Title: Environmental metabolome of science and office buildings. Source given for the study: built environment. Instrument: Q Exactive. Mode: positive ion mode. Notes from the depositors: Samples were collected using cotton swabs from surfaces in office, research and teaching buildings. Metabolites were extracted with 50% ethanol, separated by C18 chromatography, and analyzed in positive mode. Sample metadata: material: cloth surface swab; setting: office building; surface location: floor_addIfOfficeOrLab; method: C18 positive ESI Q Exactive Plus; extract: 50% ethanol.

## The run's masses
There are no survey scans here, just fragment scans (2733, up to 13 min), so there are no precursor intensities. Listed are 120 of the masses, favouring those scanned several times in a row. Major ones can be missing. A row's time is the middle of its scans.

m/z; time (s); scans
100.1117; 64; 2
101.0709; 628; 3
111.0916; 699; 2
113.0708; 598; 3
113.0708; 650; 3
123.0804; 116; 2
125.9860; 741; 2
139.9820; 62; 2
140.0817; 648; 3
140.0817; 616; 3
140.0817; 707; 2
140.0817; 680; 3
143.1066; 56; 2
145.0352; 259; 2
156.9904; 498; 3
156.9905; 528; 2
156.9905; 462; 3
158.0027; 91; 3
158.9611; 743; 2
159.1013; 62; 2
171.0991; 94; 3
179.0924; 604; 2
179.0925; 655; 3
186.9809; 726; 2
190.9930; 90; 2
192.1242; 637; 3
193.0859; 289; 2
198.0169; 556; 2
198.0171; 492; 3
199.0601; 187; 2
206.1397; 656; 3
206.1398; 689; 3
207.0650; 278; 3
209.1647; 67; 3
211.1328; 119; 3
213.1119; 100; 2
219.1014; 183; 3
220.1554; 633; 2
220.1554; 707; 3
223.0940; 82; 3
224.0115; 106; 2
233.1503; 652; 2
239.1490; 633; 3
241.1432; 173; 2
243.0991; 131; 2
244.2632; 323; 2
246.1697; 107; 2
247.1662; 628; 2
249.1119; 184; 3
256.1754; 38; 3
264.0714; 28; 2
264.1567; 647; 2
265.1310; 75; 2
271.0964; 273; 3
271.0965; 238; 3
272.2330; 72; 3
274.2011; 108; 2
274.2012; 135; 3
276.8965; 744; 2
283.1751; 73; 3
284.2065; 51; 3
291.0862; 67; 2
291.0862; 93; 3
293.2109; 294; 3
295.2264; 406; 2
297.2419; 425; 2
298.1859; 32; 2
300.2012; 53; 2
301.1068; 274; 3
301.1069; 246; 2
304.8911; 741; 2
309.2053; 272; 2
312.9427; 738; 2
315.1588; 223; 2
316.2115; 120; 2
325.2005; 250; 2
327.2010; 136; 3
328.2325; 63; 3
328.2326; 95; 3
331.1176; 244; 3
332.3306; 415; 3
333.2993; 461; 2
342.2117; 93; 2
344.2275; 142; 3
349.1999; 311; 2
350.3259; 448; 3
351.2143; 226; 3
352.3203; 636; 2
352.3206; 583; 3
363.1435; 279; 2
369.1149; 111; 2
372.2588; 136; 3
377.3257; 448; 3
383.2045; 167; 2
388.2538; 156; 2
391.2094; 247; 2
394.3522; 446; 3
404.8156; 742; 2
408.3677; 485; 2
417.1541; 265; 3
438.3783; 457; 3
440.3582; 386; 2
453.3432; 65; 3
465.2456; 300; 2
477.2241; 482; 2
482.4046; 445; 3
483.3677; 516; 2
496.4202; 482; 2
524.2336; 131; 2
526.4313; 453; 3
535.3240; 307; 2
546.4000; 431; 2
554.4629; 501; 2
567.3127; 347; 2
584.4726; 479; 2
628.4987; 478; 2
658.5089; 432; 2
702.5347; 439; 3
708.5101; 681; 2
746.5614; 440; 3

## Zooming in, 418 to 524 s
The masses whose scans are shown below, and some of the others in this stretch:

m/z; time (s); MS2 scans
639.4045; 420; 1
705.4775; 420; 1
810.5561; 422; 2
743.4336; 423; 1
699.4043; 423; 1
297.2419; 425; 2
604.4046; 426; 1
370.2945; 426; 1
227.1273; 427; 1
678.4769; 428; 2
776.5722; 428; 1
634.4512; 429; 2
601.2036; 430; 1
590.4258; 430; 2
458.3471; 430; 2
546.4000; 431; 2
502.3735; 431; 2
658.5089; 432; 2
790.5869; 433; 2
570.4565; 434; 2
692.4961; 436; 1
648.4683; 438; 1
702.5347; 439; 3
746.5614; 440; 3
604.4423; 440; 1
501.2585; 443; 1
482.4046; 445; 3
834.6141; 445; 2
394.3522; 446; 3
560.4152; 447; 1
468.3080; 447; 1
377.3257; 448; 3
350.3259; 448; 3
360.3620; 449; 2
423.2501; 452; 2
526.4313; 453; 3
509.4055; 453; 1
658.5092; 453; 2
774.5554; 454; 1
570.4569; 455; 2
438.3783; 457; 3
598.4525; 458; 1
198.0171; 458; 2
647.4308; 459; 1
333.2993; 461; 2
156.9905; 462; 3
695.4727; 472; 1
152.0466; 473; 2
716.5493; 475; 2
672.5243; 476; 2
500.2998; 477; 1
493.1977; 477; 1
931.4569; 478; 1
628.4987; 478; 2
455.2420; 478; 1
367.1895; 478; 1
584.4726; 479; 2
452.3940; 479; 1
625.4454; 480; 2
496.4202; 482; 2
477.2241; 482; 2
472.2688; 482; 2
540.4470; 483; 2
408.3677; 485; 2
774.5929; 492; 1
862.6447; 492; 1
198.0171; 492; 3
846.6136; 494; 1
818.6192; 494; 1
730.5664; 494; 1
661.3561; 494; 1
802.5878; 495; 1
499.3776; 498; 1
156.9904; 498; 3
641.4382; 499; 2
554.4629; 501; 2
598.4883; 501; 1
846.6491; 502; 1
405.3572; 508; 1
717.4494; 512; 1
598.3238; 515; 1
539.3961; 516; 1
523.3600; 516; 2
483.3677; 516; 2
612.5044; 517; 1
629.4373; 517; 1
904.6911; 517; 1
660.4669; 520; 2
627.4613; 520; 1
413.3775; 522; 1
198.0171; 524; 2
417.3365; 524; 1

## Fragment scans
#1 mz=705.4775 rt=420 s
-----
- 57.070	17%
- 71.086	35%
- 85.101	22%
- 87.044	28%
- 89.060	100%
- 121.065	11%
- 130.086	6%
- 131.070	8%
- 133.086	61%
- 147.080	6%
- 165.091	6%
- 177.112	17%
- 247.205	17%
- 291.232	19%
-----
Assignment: Tentatively CCCCCCCCCc1ccc(OCCOCCOCCOCCOCCOCCOCCOCCOCCOCCOCCO)cc1 or a related isomer (C37H68O12, [M+H]+). Class: Phenol ethers.
Peak assignments: m/z 57.070 C4H9+ | m/z 71.086 C5H11+ | m/z 85.101 C6H13+ | m/z 87.044 C4H7O2+ | m/z 89.060 C4H9O2+ | m/z 121.065 C8H9O+ | m/z 131.070 C6H11O3+ | m/z 133.086 C6H13O3+ | m/z 147.080 C10H11O+ | m/z 165.091 C10H13O2+ | m/z 177.112 C8H17O4+ | m/z 247.205 C17H27O+ | m/z 291.232 C19H31O2+
Candidates for C37H68O12 [M+H]+, with the chance of each: CCCCCCCCCc1ccc(OCCOCCOCCOCCOCCOCCOCCOCCOCCOCCOCCO)cc1 (30%) | other (70%)

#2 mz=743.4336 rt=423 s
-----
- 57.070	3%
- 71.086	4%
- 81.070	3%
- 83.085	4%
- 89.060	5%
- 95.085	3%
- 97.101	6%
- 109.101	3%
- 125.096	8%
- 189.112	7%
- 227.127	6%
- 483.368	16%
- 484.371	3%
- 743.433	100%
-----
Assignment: Comes out with scan 1, and the two masses fit one molecule, C37H68O12, as [M+H]+ there and [M+K]+ here. Going by this scan only: Best ion formula, uncertain: C40H64NaO11+.
Peak assignments: m/z 57.070 C4H9+ | m/z 71.086 C5H11+ | m/z 81.070 C6H9+ | m/z 83.085 C6H11+ | m/z 95.085 C7H11+ | m/z 97.101 C7H13+ | m/z 109.101 C8H13+ | m/z 125.096 C8H13O+ | m/z 189.112 C9H17O4+ | m/z 227.127 C12H19O4+ | m/z 483.368 C28H51O6+ | m/z 743.433 precursor

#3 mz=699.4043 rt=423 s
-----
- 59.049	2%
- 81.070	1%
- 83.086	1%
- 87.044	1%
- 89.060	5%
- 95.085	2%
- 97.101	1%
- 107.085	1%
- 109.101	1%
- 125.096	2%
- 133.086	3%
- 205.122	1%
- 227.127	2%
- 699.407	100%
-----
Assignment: Fragments with one fitting formula: 133.086 C6H13O3+, 125.096 C8H13O+, 109.101 C8H13+, 107.085 C8H11+, 97.101 C7H13+, 95.085 C7H11+, 89.060 C4H9O2+, 87.044 C4H7O2+, 83.086 C6H11+, 81.070 C6H9+, 59.049 C3H7O+. No formula scored well. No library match.

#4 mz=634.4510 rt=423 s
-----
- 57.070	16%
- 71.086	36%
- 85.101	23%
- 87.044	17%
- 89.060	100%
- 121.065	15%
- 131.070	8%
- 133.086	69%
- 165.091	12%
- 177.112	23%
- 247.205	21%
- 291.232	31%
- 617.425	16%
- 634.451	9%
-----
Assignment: Level 2: Nonoxynol-9 | C33H60O10 | [M+NH4]+ | CCCCCCCCCc1ccc(OCCOCCOCCOCCOCCOCCOCCOCCOCCO)cc1. Belongs to Benzenoids > Phenol ethers.
Peak assignments: m/z 57.070 C4H9+ | m/z 71.086 C5H11+ | m/z 85.101 C6H13+ | m/z 87.044 C4H7O2+ | m/z 89.060 C4H9O2+ | m/z 121.065 C8H9O+ | m/z 131.070 C6H11O3+ | m/z 133.086 C6H13O3+ | m/z 165.091 C10H13O2+ | m/z 177.112 C8H17O4+ | m/z 247.205 C17H27O+ | m/z 291.232 C19H31O2+ | m/z 617.425 C33H61O10+ (NH3 lost) | m/z 634.451 precursor

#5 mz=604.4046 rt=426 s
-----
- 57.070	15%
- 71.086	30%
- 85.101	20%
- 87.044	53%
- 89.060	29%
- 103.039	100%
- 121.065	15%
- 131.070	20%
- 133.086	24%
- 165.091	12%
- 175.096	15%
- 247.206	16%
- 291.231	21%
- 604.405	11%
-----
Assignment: Tentatively CCCCCCCCCc1ccc(OCCOCCOCCOCCOCCOCCOCCOCC(=O)O)cc1 or a related isomer (C31H54O10, [M+NH4]+).
Peak assignments: m/z 57.070 C4H9+ | m/z 71.086 C5H11+ | m/z 85.101 C6H13+ | m/z 87.044 C4H7O2+ | m/z 89.060 C4H9O2+ | m/z 103.039 C4H7O3+ | m/z 121.065 C8H9O+ | m/z 131.070 C6H11O3+ | m/z 133.086 C6H13O3+ | m/z 165.091 C10H13O2+ | m/z 175.096 C8H15O4+ | m/z 247.206 C17H27O+ | m/z 291.231 C19H31O2+ | m/z 604.405 precursor
Candidates for C31H54O10 [M+NH4]+, with the chance of each: CCCCCCCCCc1ccc(OCCOCCOCCOCCOCCOCCOCCOCC(=O)O)cc1 (39%) | CCC(C)CCC(CC)c1ccc(OCCOCCOCCOCCOCCOCCOCCOCC(=O)O)cc1 (5%) | CCCCCCC(C)(C)c1ccc(OCCOCCOCCOCCOCCOCCOCCOCC(=O)O)cc1 (in silico) (3%) | other (53%)

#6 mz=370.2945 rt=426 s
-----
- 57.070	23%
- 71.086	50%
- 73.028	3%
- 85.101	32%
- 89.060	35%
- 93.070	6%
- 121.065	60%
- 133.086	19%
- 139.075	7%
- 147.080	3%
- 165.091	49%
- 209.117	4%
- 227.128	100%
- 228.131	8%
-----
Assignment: Likely formula C21H36O4 ([M+NH4]+, ion C21H40NO4+).
Peak assignments: m/z 57.070 C4H9+ | m/z 71.086 C5H11+ | m/z 85.101 C6H13+ | m/z 93.070 C7H9+ | m/z 121.065 C8H9O+ | m/z 139.075 C8H11O2+ | m/z 165.091 C10H13O2+ | m/z 227.128 C12H19O4+ (C9H21N lost)

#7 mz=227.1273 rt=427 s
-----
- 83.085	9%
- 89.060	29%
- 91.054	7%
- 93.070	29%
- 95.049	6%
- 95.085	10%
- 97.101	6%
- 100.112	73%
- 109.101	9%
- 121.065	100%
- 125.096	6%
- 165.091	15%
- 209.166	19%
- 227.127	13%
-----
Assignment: The ion is C12H19O4+. Possibly formed in the source.
Peak assignments: m/z 83.085 C6H11+ (C6H8O4 lost) | m/z 89.060 C4H9O2+ (C8H10O2 lost) | m/z 91.054 C7H7+ (C5H12O4 lost) | m/z 93.070 C7H9+ (C5H10O4 lost) | m/z 95.049 C6H7O+ (C6H12O3 lost) | m/z 95.085 C7H11+ (C5H8O4 lost) | m/z 97.101 C7H13+ (C5H6O4 lost) | m/z 109.101 C8H13+ (C4H6O4 lost) | m/z 121.065 C8H9O+ (C4H10O3 lost) | m/z 125.096 C8H13O+ (C4H6O3 lost) | m/z 165.091 C10H13O2+ (C2H6O2 lost) | m/z 227.127 precursor

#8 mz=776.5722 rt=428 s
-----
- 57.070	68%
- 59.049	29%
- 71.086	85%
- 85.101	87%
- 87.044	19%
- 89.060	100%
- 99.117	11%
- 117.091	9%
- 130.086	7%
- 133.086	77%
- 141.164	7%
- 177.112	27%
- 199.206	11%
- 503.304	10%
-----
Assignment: Likely formula C38H78O14 ([M+NH4]+, ion C38H82NO14+). Class: Organooxygen compounds.
Peak assignments: m/z 57.070 C4H9+ | m/z 59.049 C3H7O+ | m/z 71.086 C5H11+ | m/z 85.101 C6H13+ | m/z 87.044 C4H7O2+ | m/z 89.060 C4H9O2+ | m/z 99.117 C7H15+ | m/z 117.091 C6H13O2+ | m/z 133.086 C6H13O3+ | m/z 141.164 C10H21+ | m/z 177.112 C8H17O4+ | m/z 199.206 C13H27O+
Candidates for C38H78O14 [M+NH4]+, with the chance of each: CCCCCCCCCCCCOCCOCCOCCOCCOCCOCCOCCOCCOCCOCCOCCOCCOCCO (47%) | other (53%)

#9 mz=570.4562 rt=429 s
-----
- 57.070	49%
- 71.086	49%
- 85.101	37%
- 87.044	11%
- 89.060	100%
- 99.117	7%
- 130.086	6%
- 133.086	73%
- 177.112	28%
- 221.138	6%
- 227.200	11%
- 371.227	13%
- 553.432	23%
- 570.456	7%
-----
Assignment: The ion is C29H64NO9+. Class: Organooxygen compounds.
Peak assignments: m/z 57.070 C4H9+ | m/z 71.086 C5H11+ | m/z 85.101 C6H13+ | m/z 87.044 C4H7O2+ | m/z 89.060 C4H9O2+ | m/z 99.117 C7H15+ | m/z 133.086 C6H13O3+ | m/z 177.112 C8H17O4+ | m/z 221.138 C10H21O5+ | m/z 227.200 C14H27O2+ | m/z 371.227 C16H35O9+ (C13H29N lost) | m/z 553.432 C29H61O9+ (NH3 lost) | m/z 570.456 precursor

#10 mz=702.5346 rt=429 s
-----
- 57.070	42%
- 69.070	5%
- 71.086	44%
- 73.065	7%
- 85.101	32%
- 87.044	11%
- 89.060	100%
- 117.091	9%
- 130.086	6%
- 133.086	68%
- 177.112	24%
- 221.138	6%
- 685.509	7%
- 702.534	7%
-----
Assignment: Likely formula C35H72O12 ([M+NH4]+, ion C35H76NO12+). Class: Organooxygen compounds.
Peak assignments: m/z 57.070 C4H9+ | m/z 69.070 C5H9+ | m/z 71.086 C5H11+ | m/z 73.065 C4H9O+ | m/z 85.101 C6H13+ | m/z 87.044 C4H7O2+ | m/z 89.060 C4H9O2+ | m/z 117.091 C6H13O2+ | m/z 133.086 C6H13O3+ | m/z 177.112 C8H17O4+ | m/z 221.138 C10H21O5+ | m/z 685.509 C35H73O12+ (NH3 lost) | m/z 702.534 precursor

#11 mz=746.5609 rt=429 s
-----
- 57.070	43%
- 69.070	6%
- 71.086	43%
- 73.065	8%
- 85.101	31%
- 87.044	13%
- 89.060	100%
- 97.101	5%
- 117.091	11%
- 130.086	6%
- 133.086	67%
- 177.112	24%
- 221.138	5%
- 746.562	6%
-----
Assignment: Likely formula C37H76O13 ([M+NH4]+, ion C37H80NO13+). Class: Organooxygen compounds.
Peak assignments: m/z 57.070 C4H9+ | m/z 69.070 C5H9+ | m/z 71.086 C5H11+ | m/z 73.065 C4H9O+ | m/z 85.101 C6H13+ | m/z 87.044 C4H7O2+ | m/z 89.060 C4H9O2+ | m/z 97.101 C7H13+ | m/z 117.091 C6H13O2+ | m/z 133.086 C6H13O3+ | m/z 177.112 C8H17O4+ | m/z 221.138 C10H21O5+ | m/z 746.562 precursor

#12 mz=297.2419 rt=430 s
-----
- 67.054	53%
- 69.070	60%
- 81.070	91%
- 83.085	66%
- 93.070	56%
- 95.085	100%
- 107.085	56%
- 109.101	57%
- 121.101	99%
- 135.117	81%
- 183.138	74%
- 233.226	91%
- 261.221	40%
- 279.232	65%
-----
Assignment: The ion is C18H33O3+.
Peak assignments: m/z 67.054 C5H7+ | m/z 69.070 C5H9+ | m/z 81.070 C6H9+ | m/z 83.085 C6H11+ | m/z 93.070 C7H9+ | m/z 95.085 C7H11+ | m/z 107.085 C8H11+ (C10H22O3 lost) | m/z 109.101 C8H13+ (C10H20O3 lost) | m/z 121.101 C9H13+ (C9H20O3 lost) | m/z 135.117 C10H15+ (C8H18O3 lost) | m/z 183.138 C11H19O2+ (C7H14O lost) | m/z 233.226 C17H29+ (CH2O2 + H2O lost) | m/z 261.221 C18H29O+ (2 H2O lost) | m/z 279.232 C18H31O2+ (H2O lost)

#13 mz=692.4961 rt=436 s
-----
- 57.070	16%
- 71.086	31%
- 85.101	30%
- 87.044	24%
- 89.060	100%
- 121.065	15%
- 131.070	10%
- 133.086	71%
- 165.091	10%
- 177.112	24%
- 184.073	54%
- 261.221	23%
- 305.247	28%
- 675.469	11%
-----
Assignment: Losses from the precursor: NH3 to 675.469. Fragments with one fitting formula: 133.086 C6H13O3+, 131.070 C6H11O3+, 121.065 C8H9O+, 89.060 C4H9O2+, 87.044 C4H7O2+, 85.101 C6H13+, 71.086 C5H11+, 57.070 C4H9+. No formula scored well. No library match.

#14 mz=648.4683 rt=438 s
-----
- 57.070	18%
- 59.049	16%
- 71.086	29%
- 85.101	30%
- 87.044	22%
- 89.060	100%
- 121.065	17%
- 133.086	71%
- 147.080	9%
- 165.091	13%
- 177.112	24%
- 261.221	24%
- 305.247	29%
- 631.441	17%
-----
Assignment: The ion is C34H66NO10+.
Peak assignments: m/z 57.070 C4H9+ | m/z 59.049 C3H7O+ | m/z 71.086 C5H11+ | m/z 85.101 C6H13+ | m/z 87.044 C4H7O2+ | m/z 121.065 C8H9O+ | m/z 147.080 C10H11O+ | m/z 165.091 C10H13O2+ | m/z 261.221 C18H29O+ | m/z 305.247 C20H33O2+ | m/z 631.441 C34H63O10+ (NH3 lost)

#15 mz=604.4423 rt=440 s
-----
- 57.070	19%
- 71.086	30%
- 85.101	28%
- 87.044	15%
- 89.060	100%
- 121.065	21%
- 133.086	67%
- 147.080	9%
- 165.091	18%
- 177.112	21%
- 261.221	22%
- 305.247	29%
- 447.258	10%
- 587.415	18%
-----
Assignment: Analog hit: Nonoxynol-9 | CCCCCCCCCc1ccc(OCCOCCOCCOCCOCCOCCOCCOCCOCCO)cc1 | [M+NH4]+ | delta -30.0106 | -CH2O. Formula C32H58O9, [M+NH4]+. The formula is firmer than the structure.
Peak assignments: m/z 57.070 C4H9+ | m/z 71.086 C5H11+ | m/z 85.101 C6H13+ | m/z 87.044 C4H7O2+ | m/z 121.065 C8H9O+ | m/z 147.080 C10H11O+ | m/z 165.091 C10H13O2+ | m/z 261.221 C18H29O+ | m/z 305.247 C20H33O2+ | m/z 587.415 C32H59O9+ (NH3 lost)

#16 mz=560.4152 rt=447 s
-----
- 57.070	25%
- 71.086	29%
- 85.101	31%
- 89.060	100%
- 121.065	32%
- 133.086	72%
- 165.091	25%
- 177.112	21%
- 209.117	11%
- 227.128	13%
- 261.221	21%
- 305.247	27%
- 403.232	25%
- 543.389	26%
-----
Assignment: The ion is C30H58NO8+.
Peak assignments: m/z 57.070 C4H9+ | m/z 71.086 C5H11+ | m/z 85.101 C6H13+ | m/z 121.065 C8H9O+ | m/z 165.091 C10H13O2+ | m/z 209.117 C12H17O3+ | m/z 227.128 C12H19O4+ | m/z 261.221 C18H29O+ | m/z 305.247 C20H33O2+ | m/z 403.232 C20H35O8+ (C10H23N lost) | m/z 543.389 C30H55O8+ (NH3 lost)

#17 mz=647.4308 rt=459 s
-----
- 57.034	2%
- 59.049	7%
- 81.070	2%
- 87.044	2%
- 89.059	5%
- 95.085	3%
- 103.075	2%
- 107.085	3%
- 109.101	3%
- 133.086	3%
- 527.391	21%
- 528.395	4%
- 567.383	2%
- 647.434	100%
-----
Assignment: Likely formula C32H64O11 ([M+Na]+, ion C32H64NaO11+). Another ion of the same compound would help confirm this.
Peak assignments: m/z 57.034 C3H5O+ | m/z 59.049 C3H7O+ | m/z 81.070 C6H9+ | m/z 87.044 C4H7O2+ | m/z 89.059 C4H9O2+ | m/z 95.085 C7H11+ | m/z 103.075 C5H11O2+ | m/z 107.085 C8H11+ | m/z 109.101 C8H13+ | m/z 133.086 C6H13O3+ | m/z 527.391 C28H56NaO7+ (C4H8O4 lost) | m/z 647.434 precursor

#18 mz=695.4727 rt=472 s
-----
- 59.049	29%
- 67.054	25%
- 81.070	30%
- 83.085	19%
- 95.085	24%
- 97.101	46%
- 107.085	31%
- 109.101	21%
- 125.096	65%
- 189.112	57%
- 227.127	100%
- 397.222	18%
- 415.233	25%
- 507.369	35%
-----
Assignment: Level 4: C39H66O10 | [M+H]+.
Peak assignments: m/z 59.049 C3H7O+ | m/z 67.054 C5H7+ | m/z 81.070 C6H9+ | m/z 83.085 C6H11+ | m/z 95.085 C7H11+ | m/z 97.101 C7H13+ | m/z 107.085 C8H11+ | m/z 109.101 C8H13+ | m/z 125.096 C8H13O+ | m/z 189.112 C9H17O4+ | m/z 227.127 C12H19O4+ | m/z 397.222 C21H33O7+ | m/z 415.233 C21H35O8+ | m/z 507.369 C30H51O6+ (C9H16O4 lost)

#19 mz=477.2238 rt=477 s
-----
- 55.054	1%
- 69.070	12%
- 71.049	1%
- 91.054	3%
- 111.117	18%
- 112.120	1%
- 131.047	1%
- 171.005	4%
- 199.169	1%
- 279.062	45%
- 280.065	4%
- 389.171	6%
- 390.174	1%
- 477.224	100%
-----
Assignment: Tentatively CC(C)C(=O)OCC(C)(C)C(OC(=O)c1ccccc1C(=O)OCc1ccccc1)C(C)C or a related isomer (C27H34O6, [M+Na]+). Class: Benzene and substituted derivatives.
Peak assignments: m/z 69.070 C5H9+ | m/z 91.054 C7H7+ | m/z 111.117 C8H15+ | m/z 279.062 C15H12NaO4+ (C12H22O2 lost) | m/z 389.171 C23H26NaO4+ (C4H8O2 lost) | m/z 477.224 precursor

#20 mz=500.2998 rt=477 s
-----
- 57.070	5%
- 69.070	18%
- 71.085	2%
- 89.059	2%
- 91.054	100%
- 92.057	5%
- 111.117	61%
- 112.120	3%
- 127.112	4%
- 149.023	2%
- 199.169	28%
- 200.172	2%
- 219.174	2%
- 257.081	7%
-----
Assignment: Likely formula C29H38O6 ([M+NH4]+, ion C29H42NO6+). Class: Benzene and substituted derivatives.
Peak assignments: m/z 57.070 C4H9+ | m/z 69.070 C5H9+ | m/z 91.054 C7H7+ | m/z 111.117 C8H15+ | m/z 127.112 C8H15O+ | m/z 199.169 C12H23O2+ | m/z 257.081 C15H13O4+

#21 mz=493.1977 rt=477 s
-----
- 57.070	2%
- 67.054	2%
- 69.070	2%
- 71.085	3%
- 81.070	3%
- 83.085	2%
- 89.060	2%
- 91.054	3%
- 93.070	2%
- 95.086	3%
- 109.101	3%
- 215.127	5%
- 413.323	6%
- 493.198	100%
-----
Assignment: Appears at about the same time as scan 19, and the two masses fit one molecule, C27H34O6, as [M+Na]+ there and [M+K]+ here. So this ion is probably C27H34KO6+.
Peak assignments: m/z 57.070 C4H9+ | m/z 67.054 C5H7+ | m/z 69.070 C5H9+ | m/z 71.085 C5H11+ | m/z 81.070 C6H9+ | m/z 83.085 C6H11+ | m/z 91.054 C7H7+ | m/z 93.070 C7H9+ | m/z 95.086 C7H11+ | m/z 109.101 C8H13+ | m/z 215.127 C11H19O4+ | m/z 493.198 precursor

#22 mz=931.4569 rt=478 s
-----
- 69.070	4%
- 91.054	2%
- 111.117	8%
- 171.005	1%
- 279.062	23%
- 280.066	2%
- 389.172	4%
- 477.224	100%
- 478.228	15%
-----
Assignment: Appears at about the same time as scan 19, and together they fit one molecule, C27H34O6, as [M+Na]+ there and [2M+Na]+ here. The ion is then C54H68NaO12+.
Peak assignments: m/z 111.117 C8H15+ | m/z 279.062 C15H12NaO4+ | m/z 389.172 C23H26NaO4+ | m/z 477.224 C27H34NaO6+

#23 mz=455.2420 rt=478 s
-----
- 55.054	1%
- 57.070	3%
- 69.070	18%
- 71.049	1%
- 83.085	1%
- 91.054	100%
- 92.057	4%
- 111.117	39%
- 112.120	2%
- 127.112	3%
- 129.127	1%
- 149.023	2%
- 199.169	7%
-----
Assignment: Appears at about the same time as scan 19, and together they fit one molecule, C27H34O6, as [M+Na]+ there and [M+H]+ here. That would make the ion C27H35O6+.
Peak assignments: m/z 69.070 C5H9+ | m/z 91.054 C7H7+ | m/z 111.117 C8H15+ | m/z 199.169 C12H23O2+

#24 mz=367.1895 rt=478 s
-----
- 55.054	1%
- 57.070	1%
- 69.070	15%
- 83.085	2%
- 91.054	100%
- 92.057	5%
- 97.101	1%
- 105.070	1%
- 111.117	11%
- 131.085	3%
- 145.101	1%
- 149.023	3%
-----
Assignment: Likely formula C23H26O4 ([M+H]+, ion C23H27O4+).
Peak assignments: m/z 69.070 C5H9+ | m/z 91.054 C7H7+ | m/z 111.117 C8H15+

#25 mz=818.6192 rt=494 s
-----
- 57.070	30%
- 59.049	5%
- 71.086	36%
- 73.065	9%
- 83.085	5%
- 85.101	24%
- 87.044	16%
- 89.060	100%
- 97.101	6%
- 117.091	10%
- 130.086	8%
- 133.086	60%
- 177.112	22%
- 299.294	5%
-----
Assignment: Tentatively CCCCCCCCCCCCCCCOCCOCCOCCOCCOCCOCCOCCOCCOCCOCCOCCOCCOCCO or a related isomer (C41H84O14, [M+NH4]+). Class: Organooxygen compounds.
Peak assignments: m/z 57.070 C4H9+ | m/z 59.049 C3H7O+ | m/z 71.086 C5H11+ | m/z 73.065 C4H9O+ | m/z 83.085 C6H11+ | m/z 85.101 C6H13+ | m/z 87.044 C4H7O2+ | m/z 89.060 C4H9O2+ | m/z 97.101 C7H13+ | m/z 117.091 C6H13O2+ | m/z 133.086 C6H13O3+ | m/z 177.112 C8H17O4+ | m/z 299.294 C19H39O2+

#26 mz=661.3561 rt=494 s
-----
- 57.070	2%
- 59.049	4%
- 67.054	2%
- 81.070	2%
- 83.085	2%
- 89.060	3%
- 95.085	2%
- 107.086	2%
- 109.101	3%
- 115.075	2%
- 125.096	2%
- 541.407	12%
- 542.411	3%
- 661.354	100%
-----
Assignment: Fragments with one fitting formula: 125.096 C8H13O+, 115.075 C6H11O2+, 109.101 C8H13+, 107.086 C8H11+, 95.085 C7H11+, 89.060 C4H9O2+, 83.085 C6H11+, 81.070 C6H9+, 67.054 C5H7+, 59.049 C3H7O+, 57.070 C4H9+. No formula scored well. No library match.

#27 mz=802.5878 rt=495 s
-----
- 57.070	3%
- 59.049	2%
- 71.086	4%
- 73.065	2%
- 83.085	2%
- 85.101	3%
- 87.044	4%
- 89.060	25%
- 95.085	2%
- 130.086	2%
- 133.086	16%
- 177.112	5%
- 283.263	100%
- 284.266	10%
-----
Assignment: Likely CCCCCCCCCCCCCCCC(=O)OCCOCCOCCOCCOCCOCCOCCOCCOCCOCCOCCOCCO or a close isomer (C40H80O14, [M+NH4]+). Class: Fatty Acyls.
Peak assignments: m/z 89.060 C4H9O2+ | m/z 133.086 C6H13O3+ | m/z 177.112 C8H17O4+ | m/z 283.263 C18H35O2+

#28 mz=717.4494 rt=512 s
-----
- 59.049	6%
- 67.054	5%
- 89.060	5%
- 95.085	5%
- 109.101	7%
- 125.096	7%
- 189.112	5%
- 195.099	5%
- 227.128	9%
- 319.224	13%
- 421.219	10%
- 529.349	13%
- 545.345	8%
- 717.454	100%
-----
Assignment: Fragments with one fitting formula: 125.096 C8H13O+, 109.101 C8H13+, 95.085 C7H11+, 89.060 C4H9O2+, 67.054 C5H7+, 59.049 C3H7O+. No formula scored well. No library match.

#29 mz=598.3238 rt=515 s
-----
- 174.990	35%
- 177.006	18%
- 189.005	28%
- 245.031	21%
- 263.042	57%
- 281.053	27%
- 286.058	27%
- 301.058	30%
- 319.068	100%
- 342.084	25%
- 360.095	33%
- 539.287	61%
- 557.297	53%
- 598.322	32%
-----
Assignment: No formula scored well. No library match.

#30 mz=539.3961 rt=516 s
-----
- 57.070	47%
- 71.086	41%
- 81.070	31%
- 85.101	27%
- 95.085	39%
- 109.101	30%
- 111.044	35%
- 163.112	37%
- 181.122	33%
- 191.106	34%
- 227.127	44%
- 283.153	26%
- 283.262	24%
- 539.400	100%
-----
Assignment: Fragments with one fitting formula: 163.112 C11H15O+, 111.044 C6H7O2+, 109.101 C8H13+, 95.085 C7H11+, 85.101 C6H13+, 81.070 C6H9+, 71.086 C5H11+, 57.070 C4H9+. Candidate ion formulas, none certain: C28H59O7S+ 0.14. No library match.

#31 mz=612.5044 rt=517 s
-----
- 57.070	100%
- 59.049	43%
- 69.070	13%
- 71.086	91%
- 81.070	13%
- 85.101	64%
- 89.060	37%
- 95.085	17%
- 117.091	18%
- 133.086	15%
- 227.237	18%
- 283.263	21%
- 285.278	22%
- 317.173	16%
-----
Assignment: Tentatively CCCCCCCCCCCCOCC(C)OCC(C)OCC(C)OCC(C)OCCOCCOCCOCCO or a related isomer (C32H66O9, [M+NH4]+). Class: Organooxygen compounds.
Peak assignments: m/z 57.070 C4H9+ | m/z 59.049 C3H7O+ | m/z 69.070 C5H9+ | m/z 71.086 C5H11+ | m/z 81.070 C6H9+ | m/z 85.101 C6H13+ | m/z 95.085 C7H11+ | m/z 117.091 C6H13O2+ | m/z 227.237 C15H31O+ | m/z 283.263 C18H35O2+ | m/z 285.278 C18H37O2+

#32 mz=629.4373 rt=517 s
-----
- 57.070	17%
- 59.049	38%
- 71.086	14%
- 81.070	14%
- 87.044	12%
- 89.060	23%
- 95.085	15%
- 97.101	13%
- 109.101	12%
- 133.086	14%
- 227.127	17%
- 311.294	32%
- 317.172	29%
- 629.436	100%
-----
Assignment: Best ion formula, uncertain: C33H61N2O9+. Another ion of the same compound would help confirm this.
Peak assignments: m/z 57.070 C4H9+ | m/z 59.049 C3H7O+ | m/z 71.086 C5H11+ | m/z 81.070 C6H9+ | m/z 87.044 C4H7O2+ | m/z 95.085 C7H11+ | m/z 97.101 C7H13+ | m/z 109.101 C8H13+ | m/z 227.127 C12H19O4+ | m/z 311.294 C20H39O2+ | m/z 629.436 precursor

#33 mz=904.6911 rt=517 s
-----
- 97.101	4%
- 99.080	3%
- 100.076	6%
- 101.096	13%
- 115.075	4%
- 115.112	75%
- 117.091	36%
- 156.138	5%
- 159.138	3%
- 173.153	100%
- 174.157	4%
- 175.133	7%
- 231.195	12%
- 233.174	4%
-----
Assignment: Best ion formula, uncertain: C46H98NO15+. Class: Organooxygen compounds.
Peak assignments: m/z 101.096 C6H13O+ | m/z 115.112 C7H15O+ | m/z 117.091 C6H13O2+ | m/z 156.138 C9H18NO+ | m/z 173.153 C10H21O2+ | m/z 175.133 C9H19O3+ | m/z 231.195 C13H27O3+ | m/z 233.174 C12H25O4+
Candidates for C46H94O15 [M+NH4]+, with the chance of each: CCCCOCC(C)OCC(C)OCC(C)OCC(C)OCC(C)OCC(C)OCC(C)OCC(C)OCC(C)OCC(C)OCC(C)OCC(C)OCC(C)OCC(C)O (43%) | CCCCOC(C)COC(C)COC(C)COC(C)COC(C)COC(C)COC(C)COC(C)COC(C)COC(C)COC(C)COC(C)COC(C)COC(C)CO (9%) | other (48%)

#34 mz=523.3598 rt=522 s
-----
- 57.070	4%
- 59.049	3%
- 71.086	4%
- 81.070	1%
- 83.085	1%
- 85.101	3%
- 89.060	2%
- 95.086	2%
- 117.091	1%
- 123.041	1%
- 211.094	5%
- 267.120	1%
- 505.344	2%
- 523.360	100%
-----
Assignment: Best ion formula, uncertain: C28H52NaO7+.
Peak assignments: m/z 57.070 C4H9+ | m/z 59.049 C3H7O+ | m/z 71.086 C5H11+ | m/z 81.070 C6H9+ | m/z 83.085 C6H11+ | m/z 85.101 C6H13+ | m/z 95.086 C7H11+ | m/z 117.091 C6H13O2+ | m/z 123.041 C5H8NaO2+ | m/z 211.094 C9H16NaO4+ | m/z 267.120 C12H20NaO5+ | m/z 523.360 precursor

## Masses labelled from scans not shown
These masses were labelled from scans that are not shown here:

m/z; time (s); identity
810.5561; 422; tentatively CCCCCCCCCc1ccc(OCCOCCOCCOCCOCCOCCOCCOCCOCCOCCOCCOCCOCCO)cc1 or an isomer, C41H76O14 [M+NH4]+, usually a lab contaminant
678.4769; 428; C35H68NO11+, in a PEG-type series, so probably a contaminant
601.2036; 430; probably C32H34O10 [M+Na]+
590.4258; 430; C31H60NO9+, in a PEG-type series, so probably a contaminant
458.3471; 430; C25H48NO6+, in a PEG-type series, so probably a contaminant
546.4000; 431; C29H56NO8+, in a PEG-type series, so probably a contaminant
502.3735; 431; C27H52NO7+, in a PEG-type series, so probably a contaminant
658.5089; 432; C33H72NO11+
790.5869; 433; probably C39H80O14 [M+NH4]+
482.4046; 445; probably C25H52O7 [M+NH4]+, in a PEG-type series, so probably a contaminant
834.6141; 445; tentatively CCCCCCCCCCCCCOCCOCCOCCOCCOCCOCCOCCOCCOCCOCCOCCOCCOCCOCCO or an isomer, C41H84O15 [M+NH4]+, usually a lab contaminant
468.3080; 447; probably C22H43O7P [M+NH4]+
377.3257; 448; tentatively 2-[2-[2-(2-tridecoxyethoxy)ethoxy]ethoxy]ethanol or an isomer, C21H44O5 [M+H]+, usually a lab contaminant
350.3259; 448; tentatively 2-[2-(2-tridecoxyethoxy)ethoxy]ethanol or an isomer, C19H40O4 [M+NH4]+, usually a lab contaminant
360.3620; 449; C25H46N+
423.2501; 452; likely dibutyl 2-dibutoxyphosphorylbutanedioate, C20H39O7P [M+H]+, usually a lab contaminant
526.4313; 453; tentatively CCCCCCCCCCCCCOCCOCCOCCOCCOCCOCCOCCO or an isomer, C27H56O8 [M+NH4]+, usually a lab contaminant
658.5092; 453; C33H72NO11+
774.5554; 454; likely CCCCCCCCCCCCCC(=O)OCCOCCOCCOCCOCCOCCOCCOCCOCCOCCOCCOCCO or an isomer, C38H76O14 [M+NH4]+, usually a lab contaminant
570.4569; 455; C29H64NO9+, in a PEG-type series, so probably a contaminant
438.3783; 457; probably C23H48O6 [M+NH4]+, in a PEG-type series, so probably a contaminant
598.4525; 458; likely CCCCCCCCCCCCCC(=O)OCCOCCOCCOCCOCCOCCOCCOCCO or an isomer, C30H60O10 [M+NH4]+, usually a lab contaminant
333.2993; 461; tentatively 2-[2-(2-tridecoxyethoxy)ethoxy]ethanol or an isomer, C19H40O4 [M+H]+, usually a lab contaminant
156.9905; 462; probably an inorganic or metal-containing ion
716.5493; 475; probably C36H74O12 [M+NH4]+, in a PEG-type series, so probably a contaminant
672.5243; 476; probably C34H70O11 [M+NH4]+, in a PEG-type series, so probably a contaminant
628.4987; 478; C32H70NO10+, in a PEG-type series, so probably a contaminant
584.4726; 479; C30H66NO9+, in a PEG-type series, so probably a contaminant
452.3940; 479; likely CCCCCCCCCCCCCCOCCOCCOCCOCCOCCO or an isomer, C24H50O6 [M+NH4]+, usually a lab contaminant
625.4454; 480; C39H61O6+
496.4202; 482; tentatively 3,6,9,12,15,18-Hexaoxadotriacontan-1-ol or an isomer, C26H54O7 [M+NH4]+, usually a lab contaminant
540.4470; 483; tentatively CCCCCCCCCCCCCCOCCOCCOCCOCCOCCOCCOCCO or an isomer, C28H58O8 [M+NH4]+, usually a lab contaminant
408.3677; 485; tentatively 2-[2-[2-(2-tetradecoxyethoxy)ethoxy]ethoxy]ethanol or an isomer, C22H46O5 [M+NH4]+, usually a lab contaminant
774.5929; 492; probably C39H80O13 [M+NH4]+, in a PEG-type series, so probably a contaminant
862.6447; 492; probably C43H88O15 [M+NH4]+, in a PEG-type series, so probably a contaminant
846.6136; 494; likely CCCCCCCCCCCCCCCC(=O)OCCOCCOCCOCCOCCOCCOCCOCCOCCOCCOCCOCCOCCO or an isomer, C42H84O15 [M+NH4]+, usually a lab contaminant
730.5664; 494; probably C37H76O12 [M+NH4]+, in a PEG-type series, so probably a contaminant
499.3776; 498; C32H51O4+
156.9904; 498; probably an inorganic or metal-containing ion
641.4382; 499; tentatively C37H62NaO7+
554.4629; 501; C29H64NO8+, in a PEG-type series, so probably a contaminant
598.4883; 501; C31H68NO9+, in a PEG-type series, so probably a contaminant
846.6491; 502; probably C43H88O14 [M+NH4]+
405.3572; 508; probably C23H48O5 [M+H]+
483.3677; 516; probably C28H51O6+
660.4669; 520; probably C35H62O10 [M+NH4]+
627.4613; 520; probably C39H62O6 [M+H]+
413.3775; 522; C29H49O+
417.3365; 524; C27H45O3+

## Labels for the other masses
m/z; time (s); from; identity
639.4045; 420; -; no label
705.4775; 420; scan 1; tentatively CCCCCCCCCc1ccc(OCCOCCOCCOCCOCCOCCOCCOCCOCCOCCOCCO)cc1 or an isomer, C37H68O12 [M+H]+, usually a lab contaminant
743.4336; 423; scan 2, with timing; tentatively C40H64NaO11+, though it may just be [M+K]+ of the molecule that gives 705.4775 (C37H68O12), usually a lab contaminant
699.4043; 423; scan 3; no label
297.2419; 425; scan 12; C18H33O3+
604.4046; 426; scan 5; tentatively CCCCCCCCCc1ccc(OCCOCCOCCOCCOCCOCCOCCOCC(=O)O)cc1 or an isomer, C31H54O10 [M+NH4]+, usually a lab contaminant
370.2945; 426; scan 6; probably C21H36O4 [M+NH4]+, in a PEG-type series, so probably a contaminant
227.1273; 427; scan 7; C12H19O4+
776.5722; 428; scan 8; probably C38H78O14 [M+NH4]+, in a PEG-type series, so probably a contaminant
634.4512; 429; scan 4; putatively Nonoxynol-9, C33H60O10 [M+NH4]+, usually a lab contaminant
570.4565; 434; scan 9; C29H64NO9+, in a PEG-type series, so probably a contaminant
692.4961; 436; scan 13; no label
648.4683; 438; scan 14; C34H66NO10+
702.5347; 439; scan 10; probably C35H72O12 [M+NH4]+
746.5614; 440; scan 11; probably C37H76O13 [M+NH4]+
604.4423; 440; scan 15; probably C32H58O9 [M+NH4]+
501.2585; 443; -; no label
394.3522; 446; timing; probably [M+NH4]+ of the molecule that gives 377.3257 (C21H44O5), usually a lab contaminant
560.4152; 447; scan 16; C30H58NO8+
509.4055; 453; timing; probably [M+H]+ of the molecule that gives 526.4313 (tentatively CCCCCCCCCCCCCOCCOCCOCCOCCOCCOCCOCCO or an isomer), usually a lab contaminant
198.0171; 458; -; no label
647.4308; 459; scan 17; probably C32H64O11 [M+Na]+
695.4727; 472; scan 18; probably C39H66O10 [M+H]+
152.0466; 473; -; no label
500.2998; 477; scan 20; probably C29H38O6 [M+NH4]+
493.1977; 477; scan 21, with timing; probably [M+K]+ of the molecule that gives 477.2241 (C27H34O6), usually a lab contaminant
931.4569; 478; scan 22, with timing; probably [2M+Na]+ of the molecule that gives 477.2241 (C27H34O6), usually a lab contaminant
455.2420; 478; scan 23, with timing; probably [M+H]+ of the molecule that gives 477.2241 (C27H34O6), usually a lab contaminant
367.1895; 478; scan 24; probably C23H26O4 [M+H]+
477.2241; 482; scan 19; tentatively CC(C)C(=O)OCC(C)(C)C(OC(=O)c1ccccc1C(=O)OCc1ccccc1)C(C)C or an isomer, C27H34O6 [M+Na]+, usually a lab contaminant
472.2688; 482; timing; probably [M+NH4]+ of the molecule that gives 477.2241 (C27H34O6), usually a lab contaminant
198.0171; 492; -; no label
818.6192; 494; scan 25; tentatively CCCCCCCCCCCCCCCOCCOCCOCCOCCOCCOCCOCCOCCOCCOCCOCCOCCOCCO or an isomer, C41H84O14 [M+NH4]+, usually a lab contaminant
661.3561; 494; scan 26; no label
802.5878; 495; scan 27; likely CCCCCCCCCCCCCCCC(=O)OCCOCCOCCOCCOCCOCCOCCOCCOCCOCCOCCOCCO or an isomer, C40H80O14 [M+NH4]+, usually a lab contaminant
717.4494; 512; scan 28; no label
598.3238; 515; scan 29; no label
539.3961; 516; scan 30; no label
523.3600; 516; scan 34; tentatively C28H52NaO7+
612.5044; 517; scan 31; tentatively CCCCCCCCCCCCOCC(C)OCC(C)OCC(C)OCC(C)OCCOCCOCCOCCO or an isomer, C32H66O9 [M+NH4]+, usually a lab contaminant
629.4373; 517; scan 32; tentatively C33H61N2O9+
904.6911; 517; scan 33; tentatively C46H98NO15+
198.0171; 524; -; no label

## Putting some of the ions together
- At 448 s, 2 masses probably come from one molecule, tentatively 2-[2-[2-(2-tridecoxyethoxy)ethoxy]ethoxy]ethanol or an isomer (C21H44O5), usually a lab contaminant: 377.3257 [M+H]+ and 394.3522 [M+NH4]+.
- At 453 s, 2 masses probably come from one molecule, tentatively CCCCCCCCCCCCCOCCOCCOCCOCCOCCOCCOCCO or an isomer (C27H56O8), usually a lab contaminant: 526.4313 [M+NH4]+ and 509.4055 [M+H]+.
- At 482 s, 5 masses probably come from one molecule, tentatively CC(C)C(=O)OCC(C)(C)C(OC(=O)c1ccccc1C(=O)OCc1ccccc1)C(C)C or an isomer (C27H34O6), usually a lab contaminant: 477.2241 [M+Na]+, 455.2420 [M+H]+, 472.2688 [M+NH4]+, 493.1977 [M+K]+ and 931.4569 [2M+Na]+.